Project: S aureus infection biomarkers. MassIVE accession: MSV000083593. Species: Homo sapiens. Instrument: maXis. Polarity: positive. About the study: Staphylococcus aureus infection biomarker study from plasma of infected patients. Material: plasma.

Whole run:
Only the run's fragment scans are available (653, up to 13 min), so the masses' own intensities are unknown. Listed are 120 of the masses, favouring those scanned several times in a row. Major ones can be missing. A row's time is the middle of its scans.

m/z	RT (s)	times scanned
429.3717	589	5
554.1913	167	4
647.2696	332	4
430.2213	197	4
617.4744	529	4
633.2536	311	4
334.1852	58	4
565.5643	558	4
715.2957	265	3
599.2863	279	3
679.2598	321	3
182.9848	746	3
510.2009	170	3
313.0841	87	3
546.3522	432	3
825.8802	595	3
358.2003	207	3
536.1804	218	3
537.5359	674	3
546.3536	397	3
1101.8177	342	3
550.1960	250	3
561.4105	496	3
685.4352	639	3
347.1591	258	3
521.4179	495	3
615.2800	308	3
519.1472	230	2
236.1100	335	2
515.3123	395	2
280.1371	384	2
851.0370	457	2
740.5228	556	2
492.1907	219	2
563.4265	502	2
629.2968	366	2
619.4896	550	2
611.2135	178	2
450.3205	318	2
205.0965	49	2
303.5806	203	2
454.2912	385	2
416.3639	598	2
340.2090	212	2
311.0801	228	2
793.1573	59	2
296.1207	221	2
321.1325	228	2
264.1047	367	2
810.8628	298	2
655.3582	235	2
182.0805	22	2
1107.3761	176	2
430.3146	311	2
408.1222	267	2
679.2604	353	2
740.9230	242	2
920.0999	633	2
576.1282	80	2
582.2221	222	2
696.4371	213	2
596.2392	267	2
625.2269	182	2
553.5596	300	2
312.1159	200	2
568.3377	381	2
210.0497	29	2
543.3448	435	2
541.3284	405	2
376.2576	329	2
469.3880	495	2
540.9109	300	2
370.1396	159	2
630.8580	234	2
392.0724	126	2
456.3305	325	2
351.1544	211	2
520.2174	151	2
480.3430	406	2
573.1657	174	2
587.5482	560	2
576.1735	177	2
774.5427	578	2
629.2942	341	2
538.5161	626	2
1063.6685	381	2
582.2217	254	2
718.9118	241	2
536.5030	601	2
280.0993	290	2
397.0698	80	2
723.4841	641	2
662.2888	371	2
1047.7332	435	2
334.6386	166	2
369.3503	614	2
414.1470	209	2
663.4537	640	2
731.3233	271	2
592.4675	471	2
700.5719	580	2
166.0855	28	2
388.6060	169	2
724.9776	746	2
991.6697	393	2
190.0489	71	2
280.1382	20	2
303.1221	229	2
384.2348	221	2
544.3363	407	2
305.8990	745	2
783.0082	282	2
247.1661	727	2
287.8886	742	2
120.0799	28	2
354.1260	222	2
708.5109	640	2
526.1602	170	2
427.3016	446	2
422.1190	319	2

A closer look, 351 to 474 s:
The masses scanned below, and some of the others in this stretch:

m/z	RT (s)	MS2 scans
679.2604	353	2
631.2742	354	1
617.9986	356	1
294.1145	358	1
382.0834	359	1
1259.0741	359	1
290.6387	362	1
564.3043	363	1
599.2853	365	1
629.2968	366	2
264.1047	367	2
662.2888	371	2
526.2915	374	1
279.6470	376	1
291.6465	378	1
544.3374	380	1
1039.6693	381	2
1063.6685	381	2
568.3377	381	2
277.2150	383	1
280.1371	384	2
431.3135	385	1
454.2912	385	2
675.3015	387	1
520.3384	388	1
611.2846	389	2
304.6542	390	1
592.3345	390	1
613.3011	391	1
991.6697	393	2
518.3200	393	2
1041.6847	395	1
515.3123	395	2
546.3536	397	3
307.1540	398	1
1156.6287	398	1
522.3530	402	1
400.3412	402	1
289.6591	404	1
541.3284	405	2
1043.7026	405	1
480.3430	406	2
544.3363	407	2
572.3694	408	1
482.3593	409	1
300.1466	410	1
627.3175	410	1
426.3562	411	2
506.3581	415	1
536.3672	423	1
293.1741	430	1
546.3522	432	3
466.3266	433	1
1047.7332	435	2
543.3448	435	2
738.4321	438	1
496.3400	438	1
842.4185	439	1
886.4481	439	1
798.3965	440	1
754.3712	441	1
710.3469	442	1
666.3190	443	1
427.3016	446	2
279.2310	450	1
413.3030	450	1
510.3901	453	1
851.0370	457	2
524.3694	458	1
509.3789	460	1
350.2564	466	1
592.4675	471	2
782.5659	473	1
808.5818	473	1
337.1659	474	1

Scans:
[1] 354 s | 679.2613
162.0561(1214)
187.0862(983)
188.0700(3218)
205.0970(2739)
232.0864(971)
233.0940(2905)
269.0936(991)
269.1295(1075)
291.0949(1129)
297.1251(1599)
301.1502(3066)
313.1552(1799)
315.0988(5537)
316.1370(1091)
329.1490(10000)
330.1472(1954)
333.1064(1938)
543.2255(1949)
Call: No formula scored well. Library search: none.

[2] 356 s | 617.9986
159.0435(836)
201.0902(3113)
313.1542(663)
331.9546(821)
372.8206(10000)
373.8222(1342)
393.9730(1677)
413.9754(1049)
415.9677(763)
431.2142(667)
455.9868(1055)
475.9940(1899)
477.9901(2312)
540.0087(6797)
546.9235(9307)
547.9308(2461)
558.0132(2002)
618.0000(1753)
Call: Reads as inorganic or metal-containing ion. (p = 0.80)

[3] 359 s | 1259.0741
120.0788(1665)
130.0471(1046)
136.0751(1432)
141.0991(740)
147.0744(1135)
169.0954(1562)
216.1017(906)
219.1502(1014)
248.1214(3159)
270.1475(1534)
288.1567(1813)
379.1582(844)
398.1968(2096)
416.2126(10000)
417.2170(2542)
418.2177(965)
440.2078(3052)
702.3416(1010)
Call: No formula scored well. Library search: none.

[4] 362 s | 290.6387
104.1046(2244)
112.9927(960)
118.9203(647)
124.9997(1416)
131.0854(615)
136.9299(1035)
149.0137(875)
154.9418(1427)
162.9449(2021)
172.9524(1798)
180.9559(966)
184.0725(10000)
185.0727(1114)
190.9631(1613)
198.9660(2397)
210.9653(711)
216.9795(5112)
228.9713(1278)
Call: No formula scored well. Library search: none.

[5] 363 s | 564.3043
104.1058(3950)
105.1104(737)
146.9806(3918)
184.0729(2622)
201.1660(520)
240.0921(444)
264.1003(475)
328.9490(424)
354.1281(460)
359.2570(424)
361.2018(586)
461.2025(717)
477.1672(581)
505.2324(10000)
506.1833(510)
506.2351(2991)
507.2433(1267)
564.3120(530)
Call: Likely the lipid LPC 20:5 (C28H48NO7P, [M+Na]+). (p = 0.71).
Peak formulas, by exact mass:
- m/z 104.1058 C5H14NO+
- m/z 146.9806 C2H5NaO4P+
- m/z 264.1003 C17H14NO2+
- m/z 359.2570 C23H35O3+
- m/z 461.2025 C23H35NaO6P+
- m/z 505.2324 C25H39NaO7P+
- m/z 507.2433 C25H41NaO7P+

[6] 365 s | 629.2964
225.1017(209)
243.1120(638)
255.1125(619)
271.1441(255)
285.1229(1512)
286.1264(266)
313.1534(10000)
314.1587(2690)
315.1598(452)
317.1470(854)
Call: Ion formula probably C35H41N4O7+. (p = 0.69). Class: Tetrapyrroles and derivatives.
Peak formulas, by exact mass:
- m/z 243.1120 C14H15N2O2+
- m/z 255.1125 C15H15N2O2+
- m/z 285.1229 C16H17N2O3+
- m/z 313.1534 C18H21N2O3+
- m/z 317.1470 C17H21N2O4+

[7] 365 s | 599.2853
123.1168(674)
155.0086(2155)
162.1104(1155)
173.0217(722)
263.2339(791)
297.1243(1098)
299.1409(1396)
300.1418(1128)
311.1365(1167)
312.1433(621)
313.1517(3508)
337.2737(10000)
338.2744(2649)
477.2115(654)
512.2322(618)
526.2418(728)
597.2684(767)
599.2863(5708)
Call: Ion formula probably C34H39N4O6+.

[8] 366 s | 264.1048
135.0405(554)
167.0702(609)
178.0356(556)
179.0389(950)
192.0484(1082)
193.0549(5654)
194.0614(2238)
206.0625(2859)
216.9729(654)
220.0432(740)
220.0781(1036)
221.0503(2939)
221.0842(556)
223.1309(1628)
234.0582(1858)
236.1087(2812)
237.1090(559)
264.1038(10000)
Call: Ion formula probably C14H18NO2S+. (p = 0.56).
Ranked candidates for C14H17NO2S [M+H]+:
- 2-(4-ethoxy-3-methylphenyl)-5-methoxy-4-methyl-1,3-thiazole, CCOc1ccc(-c2nc(C)c(OC)s2)cc1C (0.04)
- 1-(3-ethyl-5-methoxy-1,3-benzothiazol-2-ylidene)butan-2-one, CCC(=O)C=C1Sc2ccc(OC)cc2N1CC (0.04)
- 2-(4-methoxy-2-methyl-5-propan-2-ylphenyl)-1,3-thiazol-4-ol, COc1cc(C)c(-c2nc(O)cs2)cc1C(C)C (0.04)
- not listed (0.88)
Peak formulas, by exact mass:
- m/z 179.0389 C9H9NOS+•
- m/z 193.0549 C10H11NOS+•
- m/z 194.0614 C10H12NOS+
- m/z 206.0625 C11H12NOS+
- m/z 220.0432 C11H10NO2S+
- m/z 220.0781 C12H14NOS+
- m/z 221.0503 C11H11NO2S+•
- m/z 234.0582 C12H12NO2S+
- m/z 236.1087 C13H18NOS+
- m/z 264.1038 C14H18NO2S+ (precursor)

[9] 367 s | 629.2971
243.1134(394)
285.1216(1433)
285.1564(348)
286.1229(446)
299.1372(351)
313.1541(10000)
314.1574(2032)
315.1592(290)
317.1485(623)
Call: Ion formula probably C35H41N4O7+. (p = 0.69). Class: Tetrapyrroles and derivatives.
Peak formulas, by exact mass:
- m/z 285.1216 C16H17N2O3+
- m/z 313.1541 C18H21N2O3+
- m/z 317.1485 C17H21N2O4+

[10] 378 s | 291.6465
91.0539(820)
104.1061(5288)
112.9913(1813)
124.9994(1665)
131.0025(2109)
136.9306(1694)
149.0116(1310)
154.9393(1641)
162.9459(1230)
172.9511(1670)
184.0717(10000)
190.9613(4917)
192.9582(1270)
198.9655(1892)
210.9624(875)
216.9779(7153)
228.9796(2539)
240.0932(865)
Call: Low-mass fragments fit 91.0539 C7H7+. No formula scored well. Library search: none.

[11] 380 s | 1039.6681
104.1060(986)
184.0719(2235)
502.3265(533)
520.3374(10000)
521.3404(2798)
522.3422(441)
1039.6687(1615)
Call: Ion formula probably C52H101N2O14P2+. Some main peaks are unassigned, so the spectrum may be mixed.

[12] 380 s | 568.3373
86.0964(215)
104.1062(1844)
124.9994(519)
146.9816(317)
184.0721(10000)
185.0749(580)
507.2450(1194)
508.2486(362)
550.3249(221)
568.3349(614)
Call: Likely the lipid LPC 22:6 (C30H50NO7P, [M+H]+). (p = 0.83).
Peak formulas, by exact mass:
- m/z 104.1062 C5H14NO+
- m/z 124.9994 C2H6O4P+
- m/z 184.0721 C5H15NO4P+
- m/z 568.3349 C30H51NO7P+ (precursor)

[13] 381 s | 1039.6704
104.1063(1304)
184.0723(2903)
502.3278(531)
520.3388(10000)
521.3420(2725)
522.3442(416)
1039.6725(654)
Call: Ion formula probably C52H101N2O14P2+. Some main peaks are unassigned, so the spectrum may be mixed.

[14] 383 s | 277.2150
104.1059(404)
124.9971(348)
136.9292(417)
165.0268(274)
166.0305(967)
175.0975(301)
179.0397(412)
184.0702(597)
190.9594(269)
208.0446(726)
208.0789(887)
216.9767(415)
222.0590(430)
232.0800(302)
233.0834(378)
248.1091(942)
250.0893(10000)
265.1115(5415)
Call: Ion formula probably C18H29O2+. This scan alone may not settle the call. Some main peaks are unassigned, so the spectrum may be mixed.

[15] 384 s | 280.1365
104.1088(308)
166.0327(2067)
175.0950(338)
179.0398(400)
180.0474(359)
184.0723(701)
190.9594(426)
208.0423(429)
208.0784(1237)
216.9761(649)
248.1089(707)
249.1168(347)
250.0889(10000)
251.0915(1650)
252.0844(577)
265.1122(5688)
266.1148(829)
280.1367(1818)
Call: Tentative formulas, best first: C15H22NO2S+, score 0.14. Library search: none.

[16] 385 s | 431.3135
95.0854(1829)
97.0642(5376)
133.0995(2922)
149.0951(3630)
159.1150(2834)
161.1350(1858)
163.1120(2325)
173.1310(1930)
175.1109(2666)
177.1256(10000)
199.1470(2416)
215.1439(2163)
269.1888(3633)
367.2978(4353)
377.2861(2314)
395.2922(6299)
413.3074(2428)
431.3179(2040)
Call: [M+H]+ of C27H42O4, probably CC(CCCC(C)C1CCC2C3C(O)CC4=CC(=O)CCC4(C)C3CCC12C)C(=O)O. (p = 0.82). Class: Steroids and steroid derivatives.
Ranked candidates for C27H42O4 [M+H]+:
- CC(CCCC(C)C1CCC2C3C(O)CC4=CC(=O)CCC4(C)C3CCC12C)C(=O)O (0.82)
- CC(CCCC(C)C1CCC2C3CCC4=CC(=O)C(O)CC4(C)C3CCC12C)C(=O)O (0.07)
- not listed (0.11)
Peak formulas, by exact mass:
- m/z 95.0854 C7H11+
- m/z 97.0642 C6H9O+
- m/z 149.0951 C10H13O+
- m/z 163.1120 C11H15O+
- m/z 173.1310 C13H17+
- m/z 175.1109 C12H15O+
- m/z 177.1256 C12H17O+
- m/z 199.1470 C15H19+
- m/z 269.1888 C19H25O+
- m/z 367.2978 C26H39O+
- m/z 395.2922 C27H39O2+
- m/z 431.3179 C27H43O4+ (precursor)

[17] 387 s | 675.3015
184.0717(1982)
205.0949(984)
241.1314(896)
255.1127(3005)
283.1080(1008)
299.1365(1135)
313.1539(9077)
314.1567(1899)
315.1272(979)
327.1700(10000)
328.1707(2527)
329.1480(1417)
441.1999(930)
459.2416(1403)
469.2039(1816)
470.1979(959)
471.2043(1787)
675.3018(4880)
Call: Tentative formulas, best first: C37H47N4O4S2+, score 0.20. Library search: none.

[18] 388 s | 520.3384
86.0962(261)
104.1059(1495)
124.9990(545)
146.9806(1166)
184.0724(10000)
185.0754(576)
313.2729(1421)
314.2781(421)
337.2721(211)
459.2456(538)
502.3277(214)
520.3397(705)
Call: A weak lead: LPC 18:2, C26H50NO7P, [M+H]+. (p = 0.54).
Peak formulas, by exact mass:
- m/z 104.1059 C5H14NO+
- m/z 124.9990 C2H6O4P+
- m/z 184.0724 C5H15NO4P+
- m/z 313.2729 C19H37O3+
- m/z 520.3397 C26H51NO7P+ (precursor)

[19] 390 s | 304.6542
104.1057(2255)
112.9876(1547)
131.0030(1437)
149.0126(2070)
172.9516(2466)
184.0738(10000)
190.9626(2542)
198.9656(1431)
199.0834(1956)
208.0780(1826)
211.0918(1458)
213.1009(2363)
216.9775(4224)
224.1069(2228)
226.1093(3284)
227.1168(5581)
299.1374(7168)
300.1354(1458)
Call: Low-mass fragments fit 104.1057 C5H14NO+. Often a marker: 104.1057 (choline); isomers are possible. No formula scored well. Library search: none.

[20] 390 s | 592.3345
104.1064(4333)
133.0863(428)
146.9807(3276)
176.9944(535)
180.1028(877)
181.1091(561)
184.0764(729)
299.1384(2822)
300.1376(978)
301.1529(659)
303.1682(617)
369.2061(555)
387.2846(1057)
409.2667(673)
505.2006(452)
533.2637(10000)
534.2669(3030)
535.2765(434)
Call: A weak lead: LPC 22:5, C30H52NO7P, [M+Na]+. (p = 0.53).
Peak formulas, by exact mass:
- m/z 104.1064 C5H14NO+
- m/z 146.9807 C2H5NaO4P+
- m/z 300.1376 C21H18NO+
- m/z 301.1529 C13H27NaO4P+
- m/z 303.1682 C13H29NaO4P+
- m/z 387.2846 C23H40NaO3+
- m/z 533.2637 C27H43NaO7P+
- m/z 535.2765 C27H45NaO7P+

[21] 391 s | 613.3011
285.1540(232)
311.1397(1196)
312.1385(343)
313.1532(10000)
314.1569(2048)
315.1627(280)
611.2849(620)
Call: Tentatively C=CC1=C(C)C(=Cc2[nH]c(Cc3[nH]c(C=C4NC(=O)C(C=C)=C4C)c(C)c3CCC(=O)OC)c(CCC(=O)OC)c2C)NC1=O or a related isomer (C35H40N4O6, [M+H]+). (p = 0.51). Class: Tetrapyrroles and derivatives.
Peak formulas, by exact mass:
- m/z 313.1532 C18H21N2O3+

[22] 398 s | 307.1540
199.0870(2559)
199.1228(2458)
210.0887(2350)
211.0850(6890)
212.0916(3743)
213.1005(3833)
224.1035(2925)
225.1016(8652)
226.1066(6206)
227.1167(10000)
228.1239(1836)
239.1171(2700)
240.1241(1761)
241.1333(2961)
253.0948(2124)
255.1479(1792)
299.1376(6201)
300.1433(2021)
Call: Reads as metal adduct ion. (p = 0.74)

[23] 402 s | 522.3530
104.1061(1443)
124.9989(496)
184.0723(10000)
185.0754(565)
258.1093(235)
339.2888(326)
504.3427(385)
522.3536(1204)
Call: Lipid: LPC 18:1 (C26H52NO7P, [M+H]+).
Peak formulas, by exact mass:
- m/z 104.1061 C5H14NO+
- m/z 124.9989 C2H6O4P+
- m/z 184.0723 C5H15NO4P+
- m/z 522.3536 C26H53NO7P+ (precursor)

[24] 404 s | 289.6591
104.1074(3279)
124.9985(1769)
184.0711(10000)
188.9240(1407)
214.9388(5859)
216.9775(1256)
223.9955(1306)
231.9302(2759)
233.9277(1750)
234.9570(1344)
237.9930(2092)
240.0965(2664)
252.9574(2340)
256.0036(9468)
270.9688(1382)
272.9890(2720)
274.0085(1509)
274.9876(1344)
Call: No formula scored well. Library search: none.

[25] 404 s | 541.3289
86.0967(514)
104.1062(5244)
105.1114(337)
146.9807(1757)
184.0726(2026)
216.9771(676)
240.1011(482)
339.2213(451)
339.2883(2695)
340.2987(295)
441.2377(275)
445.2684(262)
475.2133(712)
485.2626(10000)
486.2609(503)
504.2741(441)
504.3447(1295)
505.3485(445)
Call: Low-mass fragments fit 104.1062 C5H14NO+, 86.0967 C5H12N+. Often a marker: 104.1062 (choline); isomers are possible. No formula scored well. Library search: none.

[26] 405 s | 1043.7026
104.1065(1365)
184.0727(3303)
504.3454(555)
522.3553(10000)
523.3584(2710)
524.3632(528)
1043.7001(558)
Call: Comes out with scan 23, and together they fit one molecule, C26H52NO7P, as [M+H]+ there and [2M+H]+ here. The ion is then C52H105N2O14P2+.

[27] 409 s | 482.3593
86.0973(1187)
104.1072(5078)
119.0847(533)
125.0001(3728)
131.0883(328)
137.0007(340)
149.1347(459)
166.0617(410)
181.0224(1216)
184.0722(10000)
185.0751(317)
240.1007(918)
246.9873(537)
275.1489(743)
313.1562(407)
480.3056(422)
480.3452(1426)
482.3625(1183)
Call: Likely the lipid LPC O-16:0 (C24H52NO6P, [M+H]+). (p = 0.73).
Peak formulas, by exact mass:
- m/z 104.1072 C5H14NO+
- m/z 119.0847 C9H11+
- m/z 125.0001 C2H6O4P+
- m/z 166.0617 C5H13NO3P+
- m/z 184.0722 C5H15NO4P+
- m/z 482.3625 C24H53NO6P+ (precursor)

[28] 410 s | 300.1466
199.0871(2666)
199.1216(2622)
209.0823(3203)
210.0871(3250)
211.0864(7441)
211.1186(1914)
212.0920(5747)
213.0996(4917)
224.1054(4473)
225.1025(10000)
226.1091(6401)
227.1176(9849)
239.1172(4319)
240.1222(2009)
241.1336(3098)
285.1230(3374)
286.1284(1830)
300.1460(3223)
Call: Ion formula probably C20H18N3+. May be an in-source fragment. Some main peaks are unassigned, so the spectrum may be mixed.

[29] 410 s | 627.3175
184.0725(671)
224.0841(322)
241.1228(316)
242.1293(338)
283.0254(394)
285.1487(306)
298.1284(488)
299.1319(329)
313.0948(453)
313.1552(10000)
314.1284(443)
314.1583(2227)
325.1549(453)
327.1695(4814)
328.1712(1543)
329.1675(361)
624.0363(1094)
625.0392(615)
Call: C36H43N4O6+; most likely C36H42N4O6 as [M+H]+. No structure assigned. (p = 0.79). Class: Tetrapyrroles and derivatives.
Peak formulas, by exact mass:
- m/z 298.1284 C14H20NO6+
- m/z 313.0948 C20H13N2O2+
- m/z 313.1552 C18H21N2O3+
- m/z 314.1284 C20H16N3O+
- m/z 325.1549 C19H21N2O3+
- m/z 327.1695 C19H23N2O3+

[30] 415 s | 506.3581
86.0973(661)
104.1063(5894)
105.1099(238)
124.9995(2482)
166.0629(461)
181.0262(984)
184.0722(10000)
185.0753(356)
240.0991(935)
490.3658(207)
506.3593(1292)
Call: A weak lead: LPC O-18:2, C26H52NO6P, [M+H]+. (p = 0.51).
Peak formulas, by exact mass:
- m/z 104.1063 C5H14NO+
- m/z 124.9995 C2H6O4P+
- m/z 166.0629 C5H13NO3P+
- m/z 181.0262 C5H10O5P+
- m/z 184.0722 C5H15NO4P+
- m/z 240.0991 C8H19NO5P+
- m/z 506.3593 C26H53NO6P+ (precursor)

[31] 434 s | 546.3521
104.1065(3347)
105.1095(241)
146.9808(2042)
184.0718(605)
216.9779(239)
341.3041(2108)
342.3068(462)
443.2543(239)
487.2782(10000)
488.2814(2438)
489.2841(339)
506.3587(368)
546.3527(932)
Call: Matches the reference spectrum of LPC 18:0: C26H54NO7P, ion [M+Na]+. Belongs to lysophosphatidylcholine.
Peak formulas, by exact mass:
- m/z 104.1065 C5H14NO+
- m/z 146.9808 C2H5NaO4P+
- m/z 341.3041 C21H41O3+
- m/z 487.2782 C23H45NaO7P+
- m/z 546.3527 C26H54NNaO7P+ (precursor)

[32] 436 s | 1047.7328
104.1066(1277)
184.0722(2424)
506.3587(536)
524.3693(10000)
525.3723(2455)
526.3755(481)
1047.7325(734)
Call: Appears at about the same time as scan 31, and together they fit one molecule, C26H54NO7P, as [M+Na]+ there and [2M+H]+ here. The ion is then C52H109N2O14P2+.

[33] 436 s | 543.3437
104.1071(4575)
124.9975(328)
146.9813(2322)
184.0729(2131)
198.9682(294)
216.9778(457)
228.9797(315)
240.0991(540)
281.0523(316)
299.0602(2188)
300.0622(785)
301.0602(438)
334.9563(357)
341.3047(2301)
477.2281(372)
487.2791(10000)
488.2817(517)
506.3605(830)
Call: Precursor loses C4H8 to 487.2791. Low-mass fragments fit 104.1071 C5H14NO+. Often a marker: 104.1071 (choline); isomers are possible. No formula scored well. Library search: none.

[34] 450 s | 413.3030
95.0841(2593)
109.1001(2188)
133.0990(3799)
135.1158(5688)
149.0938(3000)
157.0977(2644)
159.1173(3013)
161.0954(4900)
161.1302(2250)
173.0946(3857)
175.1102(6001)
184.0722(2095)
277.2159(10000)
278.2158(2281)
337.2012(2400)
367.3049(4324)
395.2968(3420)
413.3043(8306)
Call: Composition C27H41O3+; not identified further. (p = 0.91). Class: Steroids and steroid derivatives. This scan alone may not settle the call.
Ranked candidates:
- CC(CCCC(C)C1CCC2C3C=CC4=CC(=O)CCC4(C)C3CCC12C)C(=O)O as [M+H]+ (in silico) (0.11)
- 3beta-hydroxycholest-5-en-7-one-26-oate, CC(CCCC(C)C1CCC2C3C(=O)C=C4CC(O)CCC4(C)C3CCC12C)C(=O)O as [M+H-H2O]+ (0.09)
- not listed (0.80)
Peak formulas, by exact mass:
- m/z 95.0841 C7H11+
- m/z 109.1001 C8H13+
- m/z 135.1158 C10H15+
- m/z 161.0954 C11H13O+
- m/z 173.0946 C12H13O+
- m/z 175.1102 C12H15O+
- m/z 277.2159 C18H29O2+
- m/z 413.3043 C27H41O3+ (precursor)

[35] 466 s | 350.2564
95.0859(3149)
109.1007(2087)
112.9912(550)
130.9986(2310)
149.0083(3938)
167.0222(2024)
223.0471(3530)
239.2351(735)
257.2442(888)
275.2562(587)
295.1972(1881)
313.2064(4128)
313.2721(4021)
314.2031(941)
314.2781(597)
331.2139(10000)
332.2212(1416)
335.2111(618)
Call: Low-mass fragments fit 109.1007 C8H13+, 95.0859 C7H11+. No formula scored well. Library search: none.

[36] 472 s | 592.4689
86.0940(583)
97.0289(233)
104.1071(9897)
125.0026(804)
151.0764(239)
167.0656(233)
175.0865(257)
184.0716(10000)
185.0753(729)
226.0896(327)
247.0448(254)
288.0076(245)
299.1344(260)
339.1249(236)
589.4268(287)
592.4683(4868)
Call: A weak lead: LPC O-24:1, C32H66NO6P, [M+H]+. (p = 0.59).
Peak formulas, by exact mass:
- m/z 104.1071 C5H14NO+
- m/z 184.0716 C5H15NO4P+
- m/z 592.4683 C32H67NO6P+ (precursor)

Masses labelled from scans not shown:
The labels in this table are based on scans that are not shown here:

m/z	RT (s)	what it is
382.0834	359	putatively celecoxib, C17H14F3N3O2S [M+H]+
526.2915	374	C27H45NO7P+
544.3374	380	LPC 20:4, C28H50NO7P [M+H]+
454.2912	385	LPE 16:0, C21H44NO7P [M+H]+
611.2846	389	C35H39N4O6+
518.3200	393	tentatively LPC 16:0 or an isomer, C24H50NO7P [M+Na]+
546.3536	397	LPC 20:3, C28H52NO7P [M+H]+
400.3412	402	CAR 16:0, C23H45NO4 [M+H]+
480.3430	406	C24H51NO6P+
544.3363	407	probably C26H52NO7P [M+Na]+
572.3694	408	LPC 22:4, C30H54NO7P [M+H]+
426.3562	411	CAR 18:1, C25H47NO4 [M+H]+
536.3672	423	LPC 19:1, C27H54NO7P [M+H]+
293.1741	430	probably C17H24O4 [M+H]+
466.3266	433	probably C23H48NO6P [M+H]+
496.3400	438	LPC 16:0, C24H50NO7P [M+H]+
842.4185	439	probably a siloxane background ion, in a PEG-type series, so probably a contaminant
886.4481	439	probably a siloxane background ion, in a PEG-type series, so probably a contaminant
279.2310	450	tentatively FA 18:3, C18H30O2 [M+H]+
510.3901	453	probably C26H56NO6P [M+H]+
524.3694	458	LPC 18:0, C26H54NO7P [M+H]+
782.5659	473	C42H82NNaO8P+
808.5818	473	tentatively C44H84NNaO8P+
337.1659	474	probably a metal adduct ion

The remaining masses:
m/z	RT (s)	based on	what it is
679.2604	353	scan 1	not assigned
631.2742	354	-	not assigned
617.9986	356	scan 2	probably an inorganic or metal-containing ion
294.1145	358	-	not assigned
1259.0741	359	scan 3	not assigned
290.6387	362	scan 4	not assigned
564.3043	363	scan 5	likely LPC 20:5, C28H48NO7P [M+Na]+
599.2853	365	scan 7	tentatively C34H39N4O6+
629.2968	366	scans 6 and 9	tentatively C35H41N4O7+
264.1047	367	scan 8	tentatively C14H18NO2S+
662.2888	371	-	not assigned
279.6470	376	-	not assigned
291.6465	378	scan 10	not assigned
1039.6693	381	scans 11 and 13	tentatively C52H101N2O14P2+ (the spectrum may be mixed)
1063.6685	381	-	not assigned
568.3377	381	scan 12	likely LPC 22:6, C30H50NO7P [M+H]+
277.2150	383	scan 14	tentatively C18H29O2+ (the spectrum may be mixed)
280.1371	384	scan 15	not assigned
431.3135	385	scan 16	likely CC(CCCC(C)C1CCC2C3C(O)CC4=CC(=O)CCC4(C)C3CCC12C)C(=O)O, C27H42O4 [M+H]+
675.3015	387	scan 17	not assigned
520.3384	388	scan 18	tentatively LPC 18:2, C26H50NO7P [M+H]+
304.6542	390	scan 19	not assigned
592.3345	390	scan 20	tentatively LPC 22:5, C30H52NO7P [M+Na]+
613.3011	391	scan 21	tentatively C=CC1=C(C)C(=Cc2[nH]c(Cc3[nH]c(C=C4NC(=O)C(C=C)=C4C)c(C)c3CCC(=O)OC)c(CCC(=O)OC)c2C)NC1=O or an isomer, C35H40N4O6 [M+H]+
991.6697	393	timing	probably [2M+H]+ of the molecule that gives 518.3200 (tentatively LPC 16:0 or an isomer)
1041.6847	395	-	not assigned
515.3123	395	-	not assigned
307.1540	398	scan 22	probably a metal adduct ion
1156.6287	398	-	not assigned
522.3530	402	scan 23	LPC 18:1, C26H52NO7P [M+H]+
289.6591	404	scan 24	not assigned
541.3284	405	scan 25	not assigned
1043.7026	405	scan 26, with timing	probably [2M+H]+ of the molecule that gives 522.3530 (LPC 18:1)
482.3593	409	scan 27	likely LPC O-16:0, C24H52NO6P [M+H]+
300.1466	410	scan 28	tentatively C20H18N3+ (the spectrum may be mixed)
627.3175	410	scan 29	probably C36H42N4O6 [M+H]+
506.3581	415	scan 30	tentatively LPC O-18:2, C26H52NO6P [M+H]+
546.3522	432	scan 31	putatively LPC 18:0, C26H54NO7P [M+Na]+
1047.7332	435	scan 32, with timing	probably [2M+H]+ of the molecule that gives 546.3522 (putatively LPC 18:0)
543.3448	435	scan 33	not assigned
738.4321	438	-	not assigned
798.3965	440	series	likely an ethoxylated polymer, in a series with steps of C2H4O
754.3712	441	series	likely an ethoxylated polymer, in a series with steps of C2H4O
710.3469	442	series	likely an ethoxylated polymer, in a series with steps of C2H4O
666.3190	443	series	likely an ethoxylated polymer, in a series with steps of C2H4O
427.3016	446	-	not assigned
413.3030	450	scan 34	probably C27H41O3+
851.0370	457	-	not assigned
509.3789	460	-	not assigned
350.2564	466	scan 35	not assigned
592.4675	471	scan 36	tentatively LPC O-24:1, C32H66NO6P [M+H]+

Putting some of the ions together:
- At 393 s, 2 masses probably come from one molecule, tentatively LPC 16:0 or an isomer (C24H50NO7P): 518.3200 [M+Na]+ and 991.6697 [2M+H]+.
- At 402 s, 2 masses probably come from one molecule, LPC 18:1 (C26H52NO7P): 522.3530 [M+H]+ and 1043.7026 [2M+H]+.
- At 432 s, 2 masses probably come from one molecule, putatively LPC 18:0 (C26H54NO7P): 546.3522 [M+Na]+ and 1047.7332 [2M+H]+.